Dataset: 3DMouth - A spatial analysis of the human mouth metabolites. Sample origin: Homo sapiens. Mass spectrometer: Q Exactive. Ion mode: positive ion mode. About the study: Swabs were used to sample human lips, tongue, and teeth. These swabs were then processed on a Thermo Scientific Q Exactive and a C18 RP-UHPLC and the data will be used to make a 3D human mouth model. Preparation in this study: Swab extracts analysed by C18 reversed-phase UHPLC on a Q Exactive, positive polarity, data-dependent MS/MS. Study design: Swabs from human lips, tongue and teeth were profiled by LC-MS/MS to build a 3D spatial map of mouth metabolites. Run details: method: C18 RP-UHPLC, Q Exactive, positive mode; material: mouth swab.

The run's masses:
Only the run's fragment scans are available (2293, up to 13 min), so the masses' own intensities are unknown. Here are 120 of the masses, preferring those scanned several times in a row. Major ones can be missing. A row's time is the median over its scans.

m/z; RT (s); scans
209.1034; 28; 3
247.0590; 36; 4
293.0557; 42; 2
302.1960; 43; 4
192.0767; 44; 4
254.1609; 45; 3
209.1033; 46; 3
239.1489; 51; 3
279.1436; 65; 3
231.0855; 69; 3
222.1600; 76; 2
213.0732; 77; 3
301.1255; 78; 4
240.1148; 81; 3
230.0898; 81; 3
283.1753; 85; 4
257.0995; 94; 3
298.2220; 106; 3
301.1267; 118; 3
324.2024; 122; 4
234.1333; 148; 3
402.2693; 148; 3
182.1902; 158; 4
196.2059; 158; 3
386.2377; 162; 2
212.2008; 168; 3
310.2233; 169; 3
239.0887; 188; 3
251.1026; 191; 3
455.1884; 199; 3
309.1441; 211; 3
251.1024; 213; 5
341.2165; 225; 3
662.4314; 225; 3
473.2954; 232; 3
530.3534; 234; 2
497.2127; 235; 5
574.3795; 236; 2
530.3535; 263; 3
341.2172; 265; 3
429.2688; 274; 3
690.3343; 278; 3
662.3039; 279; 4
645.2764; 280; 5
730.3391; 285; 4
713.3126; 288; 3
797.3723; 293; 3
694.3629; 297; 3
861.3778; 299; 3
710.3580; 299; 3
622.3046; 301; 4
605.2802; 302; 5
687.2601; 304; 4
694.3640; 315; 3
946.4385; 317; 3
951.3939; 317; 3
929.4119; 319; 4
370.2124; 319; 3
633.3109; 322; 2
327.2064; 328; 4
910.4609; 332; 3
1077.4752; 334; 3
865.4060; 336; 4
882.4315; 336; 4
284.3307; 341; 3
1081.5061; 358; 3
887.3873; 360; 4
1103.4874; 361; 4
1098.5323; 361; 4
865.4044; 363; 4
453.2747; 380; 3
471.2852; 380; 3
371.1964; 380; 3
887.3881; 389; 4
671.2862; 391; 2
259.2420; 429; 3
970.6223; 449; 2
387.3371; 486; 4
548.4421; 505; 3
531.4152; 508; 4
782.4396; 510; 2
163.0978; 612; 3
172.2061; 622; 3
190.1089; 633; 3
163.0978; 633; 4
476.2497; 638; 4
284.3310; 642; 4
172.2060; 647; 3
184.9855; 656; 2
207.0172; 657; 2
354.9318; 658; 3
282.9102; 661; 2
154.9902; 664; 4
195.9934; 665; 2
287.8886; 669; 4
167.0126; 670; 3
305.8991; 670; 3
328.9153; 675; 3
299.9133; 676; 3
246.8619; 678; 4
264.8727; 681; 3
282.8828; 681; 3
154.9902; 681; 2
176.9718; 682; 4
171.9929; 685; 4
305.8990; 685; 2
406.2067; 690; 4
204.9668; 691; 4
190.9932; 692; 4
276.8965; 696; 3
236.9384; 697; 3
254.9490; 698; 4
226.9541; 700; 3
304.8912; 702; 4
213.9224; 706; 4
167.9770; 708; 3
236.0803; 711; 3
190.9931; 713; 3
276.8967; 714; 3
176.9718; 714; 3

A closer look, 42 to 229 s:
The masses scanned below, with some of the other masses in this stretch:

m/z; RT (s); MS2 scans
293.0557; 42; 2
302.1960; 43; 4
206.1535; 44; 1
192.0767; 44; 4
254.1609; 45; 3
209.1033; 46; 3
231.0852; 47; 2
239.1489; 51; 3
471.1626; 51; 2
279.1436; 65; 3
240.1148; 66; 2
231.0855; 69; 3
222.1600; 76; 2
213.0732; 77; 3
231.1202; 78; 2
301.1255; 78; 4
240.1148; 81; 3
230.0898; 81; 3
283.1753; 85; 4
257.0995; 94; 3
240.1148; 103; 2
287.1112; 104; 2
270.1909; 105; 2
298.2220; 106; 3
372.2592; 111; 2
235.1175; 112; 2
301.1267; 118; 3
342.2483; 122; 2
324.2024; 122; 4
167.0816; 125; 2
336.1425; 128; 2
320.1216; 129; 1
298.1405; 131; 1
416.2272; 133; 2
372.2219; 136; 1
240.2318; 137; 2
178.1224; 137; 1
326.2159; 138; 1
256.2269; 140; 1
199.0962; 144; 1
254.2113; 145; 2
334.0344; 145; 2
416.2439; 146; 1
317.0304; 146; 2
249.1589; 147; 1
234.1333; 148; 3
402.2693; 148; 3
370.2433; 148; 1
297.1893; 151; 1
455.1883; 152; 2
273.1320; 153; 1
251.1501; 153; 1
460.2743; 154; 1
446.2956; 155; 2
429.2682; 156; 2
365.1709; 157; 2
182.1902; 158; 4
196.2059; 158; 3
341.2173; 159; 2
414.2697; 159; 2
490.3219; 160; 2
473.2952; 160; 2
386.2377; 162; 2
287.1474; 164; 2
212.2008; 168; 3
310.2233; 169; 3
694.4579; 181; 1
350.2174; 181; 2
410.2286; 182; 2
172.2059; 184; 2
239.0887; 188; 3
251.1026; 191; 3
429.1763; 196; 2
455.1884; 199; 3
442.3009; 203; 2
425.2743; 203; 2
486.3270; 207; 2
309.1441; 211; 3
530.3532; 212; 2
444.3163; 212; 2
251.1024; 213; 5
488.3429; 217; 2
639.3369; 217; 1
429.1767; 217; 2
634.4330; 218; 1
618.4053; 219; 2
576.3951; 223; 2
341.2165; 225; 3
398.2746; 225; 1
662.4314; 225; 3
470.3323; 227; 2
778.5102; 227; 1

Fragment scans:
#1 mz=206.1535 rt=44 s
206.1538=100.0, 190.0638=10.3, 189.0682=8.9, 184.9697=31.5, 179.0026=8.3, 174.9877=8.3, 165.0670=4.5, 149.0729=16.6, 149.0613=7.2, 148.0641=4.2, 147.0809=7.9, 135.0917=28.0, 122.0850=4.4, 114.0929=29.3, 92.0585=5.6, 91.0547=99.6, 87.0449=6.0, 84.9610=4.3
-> Best ion formula, uncertain: C13H20NO+.
Assigned peaks: 206.1538 C13H20NO+ (precursor); 147.0809 C10H11O+ (loss of C3H9N); 114.0929 C6H12NO+ (loss of C7H8); 91.0547 C7H7+

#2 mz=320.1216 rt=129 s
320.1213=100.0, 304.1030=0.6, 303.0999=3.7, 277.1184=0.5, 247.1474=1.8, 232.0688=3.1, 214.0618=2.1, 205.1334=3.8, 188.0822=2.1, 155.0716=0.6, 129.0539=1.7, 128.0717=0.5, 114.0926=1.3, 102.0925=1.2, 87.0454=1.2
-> C13H19N3NaO5+; most likely C13H19N3O5 as [M+Na]+. No structure assigned. Class: Benzene and substituted derivatives.
Assigned peaks: 320.1213 C13H19N3NaO5+ (precursor); 277.1184 C12H18N2NaO4+ (loss of HNCO); 232.0688 C9H11N3NaO3+ (loss of C4H8O2); 214.0618 C11H8N3O2+; 188.0822 C10H10N3O+; 128.0717 C6H10NO2+; 114.0926 C6H12NO+; 102.0925 C5H12NO+; 87.0454 C4H7O2+

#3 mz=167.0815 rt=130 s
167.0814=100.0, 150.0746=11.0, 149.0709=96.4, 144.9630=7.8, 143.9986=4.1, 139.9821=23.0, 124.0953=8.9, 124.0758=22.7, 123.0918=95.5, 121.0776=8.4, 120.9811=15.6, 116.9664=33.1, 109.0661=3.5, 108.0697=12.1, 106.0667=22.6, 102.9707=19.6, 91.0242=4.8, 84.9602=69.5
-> C8H11N2O2+; most likely C8H10N2O2 as [M+H]+. No structure assigned.
Assigned peaks: 167.0814 C8H11N2O2+ (precursor); 149.0709 C8H9N2O+ (loss of H2O); 124.0758 C7H10NO+ (loss of HNCO); 123.0918 C7H11N2+ (loss of CO2); 121.0776 C7H9N2+ (loss of CH2O2); 106.0667 C7H8N+ (loss of CH3NO2)

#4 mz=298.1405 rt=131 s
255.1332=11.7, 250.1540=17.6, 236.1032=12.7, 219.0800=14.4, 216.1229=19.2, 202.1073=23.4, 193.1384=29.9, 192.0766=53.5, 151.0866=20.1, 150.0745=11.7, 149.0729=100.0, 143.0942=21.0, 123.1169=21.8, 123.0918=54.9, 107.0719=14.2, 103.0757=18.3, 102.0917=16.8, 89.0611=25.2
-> Elutes with scan 2, and the two masses fit one molecule, C13H19N3O5, as [M+Na]+ there and [M+H]+ here. So this ion is probably C13H20N3O5+.
Assigned peaks: 255.1332 C12H19N2O4+ (loss of HNCO); 236.1032 C11H14N3O3+ (loss of C2H6O2); 216.1229 C10H18NO4+ (loss of C3H2N2O); 202.1073 C9H16NO4+ (loss of C4H4N2O); 192.0766 C9H10N3O2+; 151.0866 C8H11N2O+; 123.1169 C9H15+; 123.0918 C7H11N2+; 107.0719 C4H11O3+; 103.0757 C5H11O2+; 102.0917 C5H12NO+; 89.0611 C4H9O2+

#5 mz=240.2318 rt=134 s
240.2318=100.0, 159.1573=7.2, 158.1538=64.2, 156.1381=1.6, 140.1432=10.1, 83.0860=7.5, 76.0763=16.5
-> C15H30NO+; most likely C15H29NO as [M+H]+. No structure assigned. Class: Organonitrogen compounds.
Candidates for C15H29NO [M+H]+, with the chance of each: N-(2-cyclohexyloxypropyl)cyclohexanamine, CC(CNC1CCCCC1)OC1CCCCC1 (0.07); 1-(dicyclohexylamino)propan-2-ol, CC(O)CN(C1CCCCC1)C1CCCCC1 (0.06); N-(2-cyclohexyloxyethyl)-N-methylcyclohexanamine, CN(CCOC1CCCCC1)C1CCCCC1 (0.06); other (0.81)
Assigned peaks: 240.2318 C15H30NO+ (precursor); 158.1538 C9H20NO+ (loss of C6H10); 140.1432 C9H18N+; 83.0860 C6H11+; 76.0763 C3H10NO+

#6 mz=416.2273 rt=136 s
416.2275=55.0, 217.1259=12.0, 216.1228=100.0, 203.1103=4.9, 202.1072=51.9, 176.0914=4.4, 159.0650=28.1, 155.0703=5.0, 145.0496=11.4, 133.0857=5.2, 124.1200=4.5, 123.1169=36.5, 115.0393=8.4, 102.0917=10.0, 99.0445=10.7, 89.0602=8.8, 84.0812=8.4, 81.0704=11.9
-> C20H34NO8+; most likely C20H33NO8 as [M+H]+. No structure assigned.
Assigned peaks: 416.2275 C20H34NO8+ (precursor); 216.1228 C10H18NO4+; 202.1072 C9H16NO4+; 176.0914 C7H14NO4+; 159.0650 C7H11O4+; 145.0496 C6H9O4+; 123.1169 C9H15+; 115.0393 C5H7O3+; 102.0917 C5H12NO+; 99.0445 C5H7O2+; 89.0602 C4H9O2+; 84.0812 C5H10N+; 81.0704 C6H9+

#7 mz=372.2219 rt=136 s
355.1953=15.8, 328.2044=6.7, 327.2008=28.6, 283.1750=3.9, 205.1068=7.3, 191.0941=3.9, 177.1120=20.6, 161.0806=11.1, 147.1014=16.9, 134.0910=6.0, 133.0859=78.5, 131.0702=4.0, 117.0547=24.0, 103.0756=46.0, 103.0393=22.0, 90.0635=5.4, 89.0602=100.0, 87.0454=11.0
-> C15H34NO9+; most likely C15H30O9 as [M+NH4]+. No structure assigned. Class: Carboxylic acids and derivatives.
Candidates for C15H30O9 [M+NH4]+, with the chance of each: O=C(O)CCOCCOCCOCCOCCOCCOCCO (0.43); COC(=O)COCCOCCOCCOCCOCCOCCO (0.09); other (0.48)
Assigned peaks: 355.1953 C15H31O9+ (loss of NH3); 327.2008 C14H31O8+ (loss of CH3NO); 177.1120 C8H17O4+; 161.0806 C7H13O4+; 147.1014 C7H15O3+; 131.0702 C6H11O3+; 117.0547 C5H9O3+; 103.0756 C5H11O2+; 103.0393 C4H7O3+; 89.0602 C4H9O2+; 87.0454 C4H7O2+

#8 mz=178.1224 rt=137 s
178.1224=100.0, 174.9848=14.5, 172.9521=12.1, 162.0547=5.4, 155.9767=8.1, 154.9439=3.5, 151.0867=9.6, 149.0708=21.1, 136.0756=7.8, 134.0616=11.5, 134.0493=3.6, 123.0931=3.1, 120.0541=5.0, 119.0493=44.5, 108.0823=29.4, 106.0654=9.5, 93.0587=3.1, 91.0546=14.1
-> Ion formula C11H16NO+; adduct and structure open.
Candidates for C11H16NO [M]+, with the chance of each: (2-formylphenyl)methyl-trimethylazanium, C[N+](C)(C)Cc1ccccc1C=O (0.09); trimethyl-(4-methylbenzoyl)azanium, Cc1ccc(C(=O)[N+](C)(C)C)cc1 (0.07); other (0.84)
Assigned peaks: 178.1224 C11H16NO+ (precursor); 136.0756 C8H10NO+ (loss of C3H6); 134.0616 C8H8NO+ (loss of C3H8); 119.0493 C8H7O+ (loss of C3H9N); 108.0823 C7H10N+ (loss of C4H6O); 106.0654 C7H8N+ (loss of C4H8O); 91.0546 C7H7+ (loss of C4H9NO)

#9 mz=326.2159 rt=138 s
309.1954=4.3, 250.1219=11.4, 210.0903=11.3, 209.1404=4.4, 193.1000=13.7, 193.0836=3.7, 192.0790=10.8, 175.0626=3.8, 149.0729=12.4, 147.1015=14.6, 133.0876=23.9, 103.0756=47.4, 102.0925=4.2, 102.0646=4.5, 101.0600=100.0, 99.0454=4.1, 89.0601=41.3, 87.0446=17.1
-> C14H32NO7+; most likely C14H28O7 as [M+NH4]+. No structure assigned.
Assigned peaks: 209.1404 C9H21O5+; 147.1015 C7H15O3+; 103.0756 C5H11O2+; 101.0600 C5H9O2+; 99.0454 C5H7O2+; 89.0601 C4H9O2+; 87.0446 C4H7O2+

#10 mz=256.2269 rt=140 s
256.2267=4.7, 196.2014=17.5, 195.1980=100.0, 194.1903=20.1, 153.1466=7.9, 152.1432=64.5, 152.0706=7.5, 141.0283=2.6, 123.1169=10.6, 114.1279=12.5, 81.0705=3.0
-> Ion formula C15H30NO2+; adduct and structure open.
Assigned peaks: 256.2267 C15H30NO2+ (precursor); 194.1903 C13H24N+ (loss of C2H6O2); 152.1432 C10H18N+; 123.1169 C9H15+; 114.1279 C7H16N+

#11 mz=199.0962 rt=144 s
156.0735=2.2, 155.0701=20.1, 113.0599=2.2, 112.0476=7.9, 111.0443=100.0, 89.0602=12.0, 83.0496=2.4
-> Ion formula C10H15O4+; adduct and structure open.
Assigned peaks: 111.0443 C6H7O2+ (loss of C4H8O2); 89.0602 C4H9O2+

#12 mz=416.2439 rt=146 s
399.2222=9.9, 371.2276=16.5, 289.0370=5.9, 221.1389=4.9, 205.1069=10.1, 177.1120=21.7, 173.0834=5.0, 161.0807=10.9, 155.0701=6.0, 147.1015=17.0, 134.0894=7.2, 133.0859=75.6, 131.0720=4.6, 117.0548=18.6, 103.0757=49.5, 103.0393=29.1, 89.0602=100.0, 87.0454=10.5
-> Small ions: 117.0548 C5H9O3+, 103.0393 C4H7O3+, 89.0602 C4H9O2+, 87.0454 C4H7O2+.

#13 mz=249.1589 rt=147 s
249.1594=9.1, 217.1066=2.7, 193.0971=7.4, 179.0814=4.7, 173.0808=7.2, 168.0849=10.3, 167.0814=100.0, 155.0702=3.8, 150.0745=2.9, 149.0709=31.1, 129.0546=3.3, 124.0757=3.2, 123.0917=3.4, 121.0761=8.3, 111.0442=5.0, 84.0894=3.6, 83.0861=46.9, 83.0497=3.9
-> C14H21N2O2+; most likely C14H20N2O2 as [M+H]+. No structure assigned. Class: Benzene and substituted derivatives.
Assigned peaks: 249.1594 C14H21N2O2+ (precursor); 193.0971 C10H13N2O2+ (loss of C4H8); 179.0814 C9H11N2O2+ (loss of C5H10); 167.0814 C8H11N2O2+ (loss of C6H10); 149.0709 C8H9N2O+; 121.0761 C7H9N2+; 111.0442 C6H7O2+; 83.0861 C6H11+

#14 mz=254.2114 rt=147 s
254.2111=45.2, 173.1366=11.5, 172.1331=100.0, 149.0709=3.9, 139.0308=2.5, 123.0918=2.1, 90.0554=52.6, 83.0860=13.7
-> Ion formula C15H28NO2+; adduct and structure open.
Assigned peaks: 254.2111 C15H28NO2+ (precursor); 172.1331 C9H18NO2+ (loss of C6H10); 90.0554 C3H8NO2+; 83.0860 C6H11+

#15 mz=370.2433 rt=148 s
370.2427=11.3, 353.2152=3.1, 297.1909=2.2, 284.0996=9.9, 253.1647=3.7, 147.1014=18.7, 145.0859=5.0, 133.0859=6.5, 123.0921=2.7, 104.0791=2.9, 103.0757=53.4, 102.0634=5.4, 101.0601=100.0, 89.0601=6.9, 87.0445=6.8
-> C16H36NO8+; most likely C16H32O8 as [M+NH4]+. No structure assigned.
Candidates for C16H32O8 [M+NH4]+, with the chance of each: CCC(=O)OCCOCCOCCOCCOCCOCCOC (0.19); COCCOCCOCCOCCOCCOCCOCC1CO1 (0.13); COCCOCCOCCOCCOCCOCCOCCC=O (0.09); COCCOCCOCCOCCOCCOCCOCC(C)=O (in silico) (0.04); other (0.55)
Assigned peaks: 370.2427 C16H36NO8+ (precursor); 147.1014 C7H15O3+; 145.0859 C7H13O3+; 103.0757 C5H11O2+; 101.0601 C5H9O2+; 89.0601 C4H9O2+; 87.0445 C4H7O2+

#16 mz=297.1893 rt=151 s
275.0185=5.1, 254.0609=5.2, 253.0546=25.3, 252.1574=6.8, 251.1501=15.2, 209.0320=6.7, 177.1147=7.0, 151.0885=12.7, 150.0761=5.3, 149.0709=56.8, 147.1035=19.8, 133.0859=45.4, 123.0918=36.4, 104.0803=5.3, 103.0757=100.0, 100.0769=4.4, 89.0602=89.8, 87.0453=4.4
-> C13H29O7+; most likely C13H28O7 as [M+H]+. No structure assigned.
Candidates for C13H28O7 [M+H]+, with the chance of each: hexaethylene glycol monomethyl ether, COCCOCCOCCOCCOCCOCCO (0.53); other (0.47)
Assigned peaks: 251.1501 C11H23O6+ (loss of C2H6O); 147.1035 C7H15O3+; 103.0757 C5H11O2+; 89.0602 C4H9O2+; 87.0453 C4H7O2+

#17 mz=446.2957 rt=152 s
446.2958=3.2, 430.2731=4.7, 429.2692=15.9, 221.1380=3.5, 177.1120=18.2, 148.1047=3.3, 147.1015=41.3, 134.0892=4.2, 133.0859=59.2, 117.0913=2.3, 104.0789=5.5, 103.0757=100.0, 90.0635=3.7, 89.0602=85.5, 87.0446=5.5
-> C19H44NO10+; most likely C19H40O10 as [M+NH4]+. No structure assigned. Class: Organooxygen compounds.
Candidates for C19H40O10 [M+NH4]+, with the chance of each: nonaethylene glycol monomethyl ether, COCCOCCOCCOCCOCCOCCOCCOCCOCCO (0.50); other (0.50)
Assigned peaks: 446.2958 C19H44NO10+ (precursor); 429.2692 C19H41O10+ (loss of NH3); 177.1120 C8H17O4+; 147.1015 C7H15O3+; 103.0757 C5H11O2+; 89.0602 C4H9O2+; 87.0446 C4H7O2+

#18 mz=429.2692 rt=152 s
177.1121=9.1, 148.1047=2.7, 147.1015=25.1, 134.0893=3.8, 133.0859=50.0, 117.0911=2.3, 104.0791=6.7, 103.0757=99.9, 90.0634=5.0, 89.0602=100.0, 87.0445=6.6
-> Comes out with scan 17, and the two masses fit one molecule, C19H40O10, as [M+NH4]+ there and [M+H]+ here. [M+H]+ of C19H40O10, probably nonaethylene glycol monomethyl ether, COCCOCCOCCOCCOCCOCCOCCOCCOCCO. Class: Organooxygen compounds.
Candidates for C19H40O10 [M+H]+, with the chance of each: nonaethylene glycol monomethyl ether, COCCOCCOCCOCCOCCOCCOCCOCCOCCO (0.76); other (0.24)
Assigned peaks: 177.1121 C8H17O4+; 147.1015 C7H15O3+; 103.0757 C5H11O2+; 89.0602 C4H9O2+; 87.0445 C4H7O2+

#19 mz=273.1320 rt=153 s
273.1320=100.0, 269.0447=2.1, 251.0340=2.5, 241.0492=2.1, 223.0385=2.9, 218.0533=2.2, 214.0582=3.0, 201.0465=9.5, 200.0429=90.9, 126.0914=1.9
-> C12H18N4NaO2+; most likely C12H18N4O2 as [M+Na]+. No structure assigned. Class: Benzene and substituted derivatives. Another ion of the same compound would help confirm this.
Assigned peaks: 273.1320 C12H18N4NaO2+ (precursor); 200.0429 C8H7N3NaO2+ (loss of C4H11N)

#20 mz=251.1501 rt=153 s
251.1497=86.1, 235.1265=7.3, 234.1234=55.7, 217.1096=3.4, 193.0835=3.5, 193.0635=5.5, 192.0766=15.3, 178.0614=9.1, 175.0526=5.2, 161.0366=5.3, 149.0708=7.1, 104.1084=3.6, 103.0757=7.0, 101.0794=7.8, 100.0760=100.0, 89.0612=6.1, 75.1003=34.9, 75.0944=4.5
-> Appears at about the same time as scan 19, and together they fit one molecule, C12H18N4O2, as [M+Na]+ there and [M+H]+ here. That would make the ion C12H19N4O2+.
Assigned peaks: 251.1497 C12H19N4O2+ (precursor); 234.1234 C12H16N3O2+ (loss of NH3); 192.0766 C9H10N3O2+ (loss of C3H9N); 178.0614 C8H8N3O2+ (loss of C4H11N); 149.0708 C8H9N2O+; 103.0757 C5H11O2+; 100.0760 C5H10NO+

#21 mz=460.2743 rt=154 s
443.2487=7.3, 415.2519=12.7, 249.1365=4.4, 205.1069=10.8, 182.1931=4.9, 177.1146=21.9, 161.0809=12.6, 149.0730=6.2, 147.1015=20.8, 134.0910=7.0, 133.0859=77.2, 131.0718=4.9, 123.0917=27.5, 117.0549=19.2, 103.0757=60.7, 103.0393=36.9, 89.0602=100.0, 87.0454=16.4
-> Ion formula C19H42NO11+; adduct and structure open. Class: Carboxylic acids and derivatives.
Assigned peaks: 443.2487 C19H39O11+ (loss of NH3); 415.2519 C18H39O10+ (loss of CH3NO); 205.1069 C9H17O5+; 161.0809 C7H13O4+; 147.1015 C7H15O3+; 131.0718 C6H11O3+; 117.0549 C5H9O3+; 103.0757 C5H11O2+; 103.0393 C4H7O3+; 89.0602 C4H9O2+; 87.0454 C4H7O2+

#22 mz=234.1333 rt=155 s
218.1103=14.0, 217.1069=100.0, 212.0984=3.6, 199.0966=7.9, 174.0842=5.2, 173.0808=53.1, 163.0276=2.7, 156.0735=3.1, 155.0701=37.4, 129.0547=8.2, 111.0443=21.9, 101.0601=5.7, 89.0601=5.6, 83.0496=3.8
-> Ion formula C10H20NO5+; adduct and structure open.
Assigned peaks: 217.1069 C10H17O5+ (loss of NH3); 199.0966 C10H15O4+ (loss of H2O + NH3); 173.0808 C8H13O4+ (loss of C2H7NO); 129.0547 C6H9O3+; 111.0443 C6H7O2+; 101.0601 C5H9O2+; 89.0601 C4H9O2+

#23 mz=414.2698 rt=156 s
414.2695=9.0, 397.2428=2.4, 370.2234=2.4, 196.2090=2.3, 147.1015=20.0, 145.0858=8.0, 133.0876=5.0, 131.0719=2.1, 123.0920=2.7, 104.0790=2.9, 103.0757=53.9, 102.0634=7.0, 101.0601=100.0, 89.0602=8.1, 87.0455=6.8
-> C18H40NO9+; most likely C18H36O9 as [M+NH4]+. No structure assigned.
Candidates for C18H36O9 [M+NH4]+, with the chance of each: CCOC(=O)CCOCCOCCOCCOCCOCCOCCOC (0.38); COCCOCCOCCOCCOCCOCCOCCOCCC=O (0.15); COCCOCCOCCOCCOCCOCCOCCCC(=O)OC (in silico) (0.04); other (0.43)
Assigned peaks: 414.2695 C18H40NO9+ (precursor); 147.1015 C7H15O3+; 145.0858 C7H13O3+; 103.0757 C5H11O2+; 101.0601 C5H9O2+; 89.0602 C4H9O2+; 87.0455 C4H7O2+

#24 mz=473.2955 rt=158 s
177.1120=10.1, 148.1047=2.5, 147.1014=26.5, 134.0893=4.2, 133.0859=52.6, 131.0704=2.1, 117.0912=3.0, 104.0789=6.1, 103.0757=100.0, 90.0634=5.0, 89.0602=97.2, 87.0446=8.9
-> Level 3: related to the [M+H]+ ion of undecaethylene glycol, OCCOCCOCCOCCOCCOCCOCCOCCOCCOCCOCCO, with -CH2O (-30.0106 Da). That gives C21H44O11 ([M+H]+). The scaffold is a hypothesis.
Assigned peaks: 177.1120 C8H17O4+; 147.1014 C7H15O3+; 131.0704 C6H11O3+; 117.0912 C6H13O2+; 103.0757 C5H11O2+; 89.0602 C4H9O2+; 87.0446 C4H7O2+

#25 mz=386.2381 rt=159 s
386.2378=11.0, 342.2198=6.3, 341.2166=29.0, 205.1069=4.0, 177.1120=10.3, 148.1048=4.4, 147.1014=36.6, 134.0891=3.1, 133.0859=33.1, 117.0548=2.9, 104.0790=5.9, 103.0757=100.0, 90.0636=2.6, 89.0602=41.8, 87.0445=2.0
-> C16H36NO9+; most likely C16H32O9 as [M+NH4]+. No structure assigned. Class: Carboxylic acids and derivatives.
Candidates for C16H32O9 [M+NH4]+, with the chance of each: COCCOCCOCCOCCOCCOCCOCCOC=O (0.49); COCCOCCOCCOCCOCCOCCOCCC(=O)O (0.17); other (0.34)
Assigned peaks: 386.2378 C16H36NO9+ (precursor); 341.2166 C15H33O8+ (loss of CH3NO); 205.1069 C9H17O5+; 177.1120 C8H17O4+; 147.1014 C7H15O3+; 103.0757 C5H11O2+; 89.0602 C4H9O2+

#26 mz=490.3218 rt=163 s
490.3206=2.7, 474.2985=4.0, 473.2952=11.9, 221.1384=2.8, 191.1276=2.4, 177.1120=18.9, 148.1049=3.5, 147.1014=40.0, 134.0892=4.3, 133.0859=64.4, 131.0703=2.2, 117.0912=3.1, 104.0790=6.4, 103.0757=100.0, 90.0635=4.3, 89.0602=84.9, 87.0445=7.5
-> Comes out with scan 24, and together they fit one molecule, C21H44O11, as [M+H]+ there and [M+NH4]+ here. [M+NH4]+ of C21H44O11, probably COCCOCCOCCOCCOCCOCCOCCOCCOCCOCCO. Class: Organooxygen compounds.
Candidates for C21H44O11 [M+NH4]+, with the chance of each: COCCOCCOCCOCCOCCOCCOCCOCCOCCOCCO (0.75); other (0.25)
Assigned peaks: 490.3206 C21H48NO11+ (precursor); 473.2952 C21H45O11+ (loss of NH3); 177.1120 C8H17O4+; 147.1014 C7H15O3+; 103.0757 C5H11O2+; 89.0602 C4H9O2+; 87.0445 C4H7O2+

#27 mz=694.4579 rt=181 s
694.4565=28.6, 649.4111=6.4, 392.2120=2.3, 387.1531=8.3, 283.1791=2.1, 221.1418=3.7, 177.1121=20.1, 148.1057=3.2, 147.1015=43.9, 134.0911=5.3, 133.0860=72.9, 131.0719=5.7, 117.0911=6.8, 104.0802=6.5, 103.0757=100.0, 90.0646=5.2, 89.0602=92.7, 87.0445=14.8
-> C31H68NO15+; most likely C31H64O15 as [M+NH4]+. No structure assigned. Class: Organooxygen compounds.
Assigned peaks: 694.4565 C31H68NO15+ (precursor); 177.1121 C8H17O4+; 147.1015 C7H15O3+; 131.0719 C6H11O3+; 117.0911 C6H13O2+; 103.0757 C5H11O2+; 89.0602 C4H9O2+; 87.0445 C4H7O2+

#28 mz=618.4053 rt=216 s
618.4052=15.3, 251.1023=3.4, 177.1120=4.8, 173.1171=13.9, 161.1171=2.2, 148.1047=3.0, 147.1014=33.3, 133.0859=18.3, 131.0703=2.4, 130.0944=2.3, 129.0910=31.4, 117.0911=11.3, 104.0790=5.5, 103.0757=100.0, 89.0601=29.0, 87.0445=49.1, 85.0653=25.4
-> Tentatively C=CCOCCOCCOCCOCCOCCOCCOCCOCCOCCOCCOCCOCCOC (C28H56O13, [M+NH4]+). Class: Organooxygen compounds.
Candidates for C28H56O13 [M+NH4]+, with the chance of each: C=CCOCCOCCOCCOCCOCCOCCOCCOCCOCCOCCOCCOCCOC (0.58); COCCOCCOCCOCCOCCOCCOCCOCCOCCOCCOCCOC1CCCCO1 (0.05); C=COCCCOCCOCCOCCOCCOCCOCCOCCOCCOCCOCCOCCOC (0.03); other (0.34)
Assigned peaks: 618.4052 C28H60NO13+ (precursor); 177.1120 C8H17O4+; 173.1171 C9H17O3+; 147.1014 C7H15O3+; 129.0910 C7H13O2+; 117.0911 C6H13O2+; 103.0757 C5H11O2+; 89.0601 C4H9O2+; 87.0445 C4H7O2+; 85.0653 C5H9O+

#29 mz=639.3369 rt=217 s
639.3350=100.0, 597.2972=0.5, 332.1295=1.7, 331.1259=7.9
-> Elutes with scan 28, and the two masses fit one molecule, C28H56O13, as [M+NH4]+ there and [M+K]+ here. That would make the ion C28H56KO13+.
Assigned peaks: 639.3350 C28H56KO13+ (precursor); 331.1259 C11H23O11+

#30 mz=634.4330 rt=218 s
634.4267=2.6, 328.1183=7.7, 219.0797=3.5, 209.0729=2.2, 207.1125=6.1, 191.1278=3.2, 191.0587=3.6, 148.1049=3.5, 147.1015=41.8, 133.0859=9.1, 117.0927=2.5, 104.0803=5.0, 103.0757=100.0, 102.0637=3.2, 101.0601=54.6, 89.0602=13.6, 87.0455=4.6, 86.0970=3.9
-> Best ion formula, uncertain: C29H64NO13+. Class: Organooxygen compounds. A better scan would help confirm this.
Assigned peaks: 147.1015 C7H15O3+; 103.0757 C5H11O2+; 101.0601 C5H9O2+; 89.0602 C4H9O2+; 87.0455 C4H7O2+

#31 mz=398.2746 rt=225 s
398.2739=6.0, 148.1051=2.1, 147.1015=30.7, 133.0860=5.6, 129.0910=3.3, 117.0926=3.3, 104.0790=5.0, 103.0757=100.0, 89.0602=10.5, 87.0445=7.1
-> Tentatively C=CCOCCOCCOCCOCCOCCOCCOCCOC (C18H36O8, [M+NH4]+). Class: Organooxygen compounds.
Candidates for C18H36O8 [M+NH4]+, with the chance of each: C=CCOCCOCCOCCOCCOCCOCCOCCOC (0.68); other (0.32)
Assigned peaks: 398.2739 C18H40NO8+ (precursor); 147.1015 C7H15O3+; 103.0757 C5H11O2+; 89.0602 C4H9O2+; 87.0445 C4H7O2+

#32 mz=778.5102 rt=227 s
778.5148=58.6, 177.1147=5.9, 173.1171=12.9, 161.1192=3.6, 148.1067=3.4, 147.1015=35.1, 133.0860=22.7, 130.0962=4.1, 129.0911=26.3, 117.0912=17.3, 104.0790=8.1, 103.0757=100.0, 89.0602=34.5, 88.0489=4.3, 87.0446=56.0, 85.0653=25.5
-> Elutes with scan 31, and together they fit one molecule, C18H36O8, as [M+NH4]+ there and [2M+NH4]+ here. So this ion is probably C36H76NO16+.
Assigned peaks: 778.5148 C36H76NO16+ (precursor); 173.1171 C9H17O3+; 147.1015 C7H15O3+; 129.0911 C7H13O2+; 117.0912 C6H13O2+; 103.0757 C5H11O2+; 89.0602 C4H9O2+; 87.0446 C4H7O2+; 85.0653 C5H9O+

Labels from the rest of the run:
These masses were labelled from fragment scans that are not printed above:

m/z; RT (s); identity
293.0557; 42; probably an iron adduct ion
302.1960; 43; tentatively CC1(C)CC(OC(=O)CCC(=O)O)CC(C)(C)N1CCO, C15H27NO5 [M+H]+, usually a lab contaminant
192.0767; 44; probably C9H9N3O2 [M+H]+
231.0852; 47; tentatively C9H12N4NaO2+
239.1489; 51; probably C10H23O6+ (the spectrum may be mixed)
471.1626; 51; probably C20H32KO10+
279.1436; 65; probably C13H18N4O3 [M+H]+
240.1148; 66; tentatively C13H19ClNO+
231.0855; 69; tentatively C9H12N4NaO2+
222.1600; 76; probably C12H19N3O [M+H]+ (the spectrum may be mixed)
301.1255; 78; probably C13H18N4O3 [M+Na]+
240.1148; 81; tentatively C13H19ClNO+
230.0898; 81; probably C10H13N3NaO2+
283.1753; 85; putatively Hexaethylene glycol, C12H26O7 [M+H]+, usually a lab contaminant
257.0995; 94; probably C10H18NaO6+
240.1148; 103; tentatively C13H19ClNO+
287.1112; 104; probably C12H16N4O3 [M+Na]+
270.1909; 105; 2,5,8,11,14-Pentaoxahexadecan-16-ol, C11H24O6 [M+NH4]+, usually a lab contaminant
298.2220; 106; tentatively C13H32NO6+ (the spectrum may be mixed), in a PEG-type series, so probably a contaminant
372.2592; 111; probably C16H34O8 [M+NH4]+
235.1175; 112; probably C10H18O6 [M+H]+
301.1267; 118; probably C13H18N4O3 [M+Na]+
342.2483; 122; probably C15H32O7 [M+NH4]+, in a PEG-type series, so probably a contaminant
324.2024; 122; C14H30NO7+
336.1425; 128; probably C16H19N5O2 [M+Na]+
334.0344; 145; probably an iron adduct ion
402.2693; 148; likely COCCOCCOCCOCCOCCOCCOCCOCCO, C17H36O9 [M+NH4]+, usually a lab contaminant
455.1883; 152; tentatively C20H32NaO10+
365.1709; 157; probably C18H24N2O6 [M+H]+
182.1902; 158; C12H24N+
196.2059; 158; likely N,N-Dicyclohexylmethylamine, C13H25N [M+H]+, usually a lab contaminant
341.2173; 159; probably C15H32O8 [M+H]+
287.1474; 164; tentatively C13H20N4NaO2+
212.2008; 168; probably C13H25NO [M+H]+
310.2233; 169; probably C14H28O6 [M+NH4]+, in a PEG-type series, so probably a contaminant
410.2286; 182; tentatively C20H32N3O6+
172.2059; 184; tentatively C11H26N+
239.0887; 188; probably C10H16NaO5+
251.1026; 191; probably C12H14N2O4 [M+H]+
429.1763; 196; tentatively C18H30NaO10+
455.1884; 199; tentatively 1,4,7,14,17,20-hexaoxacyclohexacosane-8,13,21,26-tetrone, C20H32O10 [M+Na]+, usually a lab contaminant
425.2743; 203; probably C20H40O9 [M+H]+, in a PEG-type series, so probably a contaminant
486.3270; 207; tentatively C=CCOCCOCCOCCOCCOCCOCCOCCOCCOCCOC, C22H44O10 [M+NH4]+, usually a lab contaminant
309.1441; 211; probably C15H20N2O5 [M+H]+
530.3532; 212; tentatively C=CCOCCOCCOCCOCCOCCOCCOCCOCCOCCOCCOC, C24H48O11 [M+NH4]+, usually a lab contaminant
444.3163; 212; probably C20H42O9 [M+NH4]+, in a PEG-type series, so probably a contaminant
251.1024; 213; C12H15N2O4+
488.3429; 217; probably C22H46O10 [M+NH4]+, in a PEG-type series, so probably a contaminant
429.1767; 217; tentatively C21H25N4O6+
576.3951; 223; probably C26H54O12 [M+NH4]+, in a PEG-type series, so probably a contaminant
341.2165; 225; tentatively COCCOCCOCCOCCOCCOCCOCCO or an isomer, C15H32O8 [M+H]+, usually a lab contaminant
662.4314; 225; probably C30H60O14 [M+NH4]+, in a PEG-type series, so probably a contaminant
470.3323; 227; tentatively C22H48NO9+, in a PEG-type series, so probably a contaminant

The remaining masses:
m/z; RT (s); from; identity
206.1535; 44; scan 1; tentatively C13H20NO+
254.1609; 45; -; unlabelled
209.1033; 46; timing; probably [M+NH4]+ of the molecule that gives 192.0767 (C9H9N3O2)
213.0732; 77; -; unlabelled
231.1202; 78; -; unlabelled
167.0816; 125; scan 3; probably C8H10N2O2 [M+H]+
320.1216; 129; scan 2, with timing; probably [M+Na]+ of the molecule that gives 298.1405 (C13H19N3O5)
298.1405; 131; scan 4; probably C13H19N3O5 [M+H]+
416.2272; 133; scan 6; probably C20H33NO8 [M+H]+
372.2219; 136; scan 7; probably C15H30O9 [M+NH4]+
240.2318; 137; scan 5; probably C15H29NO [M+H]+
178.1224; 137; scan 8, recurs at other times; C11H16NO+ (perhaps background, or a peak's tail)
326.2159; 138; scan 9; probably C14H28O7 [M+NH4]+, in a PEG-type series, so probably a contaminant
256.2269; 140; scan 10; C15H30NO2+
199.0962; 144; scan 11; C10H15O4+
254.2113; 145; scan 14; C15H28NO2+
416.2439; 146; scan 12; unlabelled
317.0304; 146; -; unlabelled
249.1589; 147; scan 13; probably C14H20N2O2 [M+H]+
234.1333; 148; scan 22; C10H20NO5+
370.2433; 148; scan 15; probably C16H32O8 [M+NH4]+, in a PEG-type series, so probably a contaminant
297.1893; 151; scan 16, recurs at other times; probably C13H28O7 [M+H]+ (perhaps background, or a peak's tail)
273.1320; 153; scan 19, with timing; probably [M+Na]+ of the molecule that gives 251.1501 (C12H18N4O2)
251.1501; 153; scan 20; probably C12H18N4O2 [M+H]+
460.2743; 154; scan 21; C19H42NO11+
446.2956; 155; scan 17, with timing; probably [M+NH4]+ of the molecule that gives 429.2682 (likely nonaethylene glycol monomethyl ether), usually a lab contaminant
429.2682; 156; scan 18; likely nonaethylene glycol monomethyl ether, C19H40O10 [M+H]+, usually a lab contaminant
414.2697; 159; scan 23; probably C18H36O9 [M+NH4]+, in a PEG-type series, so probably a contaminant
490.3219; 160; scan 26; likely COCCOCCOCCOCCOCCOCCOCCOCCOCCOCCO, C21H44O11 [M+NH4]+, usually a lab contaminant
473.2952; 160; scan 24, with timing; probably [M+H]+ of the molecule that gives 490.3219 (likely COCCOCCOCCOCCOCCOCCOCCOCCOCCOCCO), usually a lab contaminant
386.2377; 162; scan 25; probably C16H32O9 [M+NH4]+, in a PEG-type series, so probably a contaminant
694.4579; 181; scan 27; probably C31H64O15 [M+NH4]+, in a PEG-type series, so probably a contaminant
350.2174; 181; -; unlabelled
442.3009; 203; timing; probably [M+NH4]+ of the molecule that gives 425.2743 (C20H40O9), in a PEG-type series, so probably a contaminant
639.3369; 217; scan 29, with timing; probably [M+K]+ of the molecule that gives 618.4053 (tentatively C=CCOCCOCCOCCOCCOCCOCCOCCOCCOCCOCCOCCOCCOC), usually a lab contaminant
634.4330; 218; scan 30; tentatively C29H64NO13+
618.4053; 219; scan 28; tentatively C=CCOCCOCCOCCOCCOCCOCCOCCOCCOCCOCCOCCOCCOC, C28H56O13 [M+NH4]+, usually a lab contaminant
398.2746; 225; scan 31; tentatively C=CCOCCOCCOCCOCCOCCOCCOCCOC, C18H36O8 [M+NH4]+, usually a lab contaminant
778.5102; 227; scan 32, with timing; probably [2M+NH4]+ of the molecule that gives 398.2746 (tentatively C=CCOCCOCCOCCOCCOCCOCCOCCOC), usually a lab contaminant

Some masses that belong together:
- At 44 s, 2 masses probably come from one molecule, C9H9N3O2: 192.0767 [M+H]+ and 209.1033 [M+NH4]+.
- At 131 s, 2 masses probably come from one molecule, C13H19N3O5: 298.1405 [M+H]+ and 320.1216 [M+Na]+.
- At 153 s, 2 masses probably come from one molecule, C12H18N4O2: 251.1501 [M+H]+ and 273.1320 [M+Na]+.
- At 156 s, 2 masses probably come from one molecule, likely nonaethylene glycol monomethyl ether (C19H40O10), usually a lab contaminant: 429.2682 [M+H]+ and 446.2956 [M+NH4]+.
- At 160 s, 2 masses probably come from one molecule, likely COCCOCCOCCOCCOCCOCCOCCOCCOCCOCCO (C21H44O11), usually a lab contaminant: 490.3219 [M+NH4]+ and 473.2952 [M+H]+.
- At 203 s, 2 masses probably come from one molecule, C20H40O9, in a PEG-type series, so probably a contaminant: 425.2743 [M+H]+ and 442.3009 [M+NH4]+.
- At 219 s, 2 masses probably come from one molecule, tentatively C=CCOCCOCCOCCOCCOCCOCCOCCOCCOCCOCCOCCOCCOC (C28H56O13), usually a lab contaminant: 618.4053 [M+NH4]+ and 639.3369 [M+K]+.
- At 225 s, 2 masses probably come from one molecule, tentatively C=CCOCCOCCOCCOCCOCCOCCOCCOC (C18H36O8), usually a lab contaminant: 398.2746 [M+NH4]+ and 778.5102 [2M+NH4]+.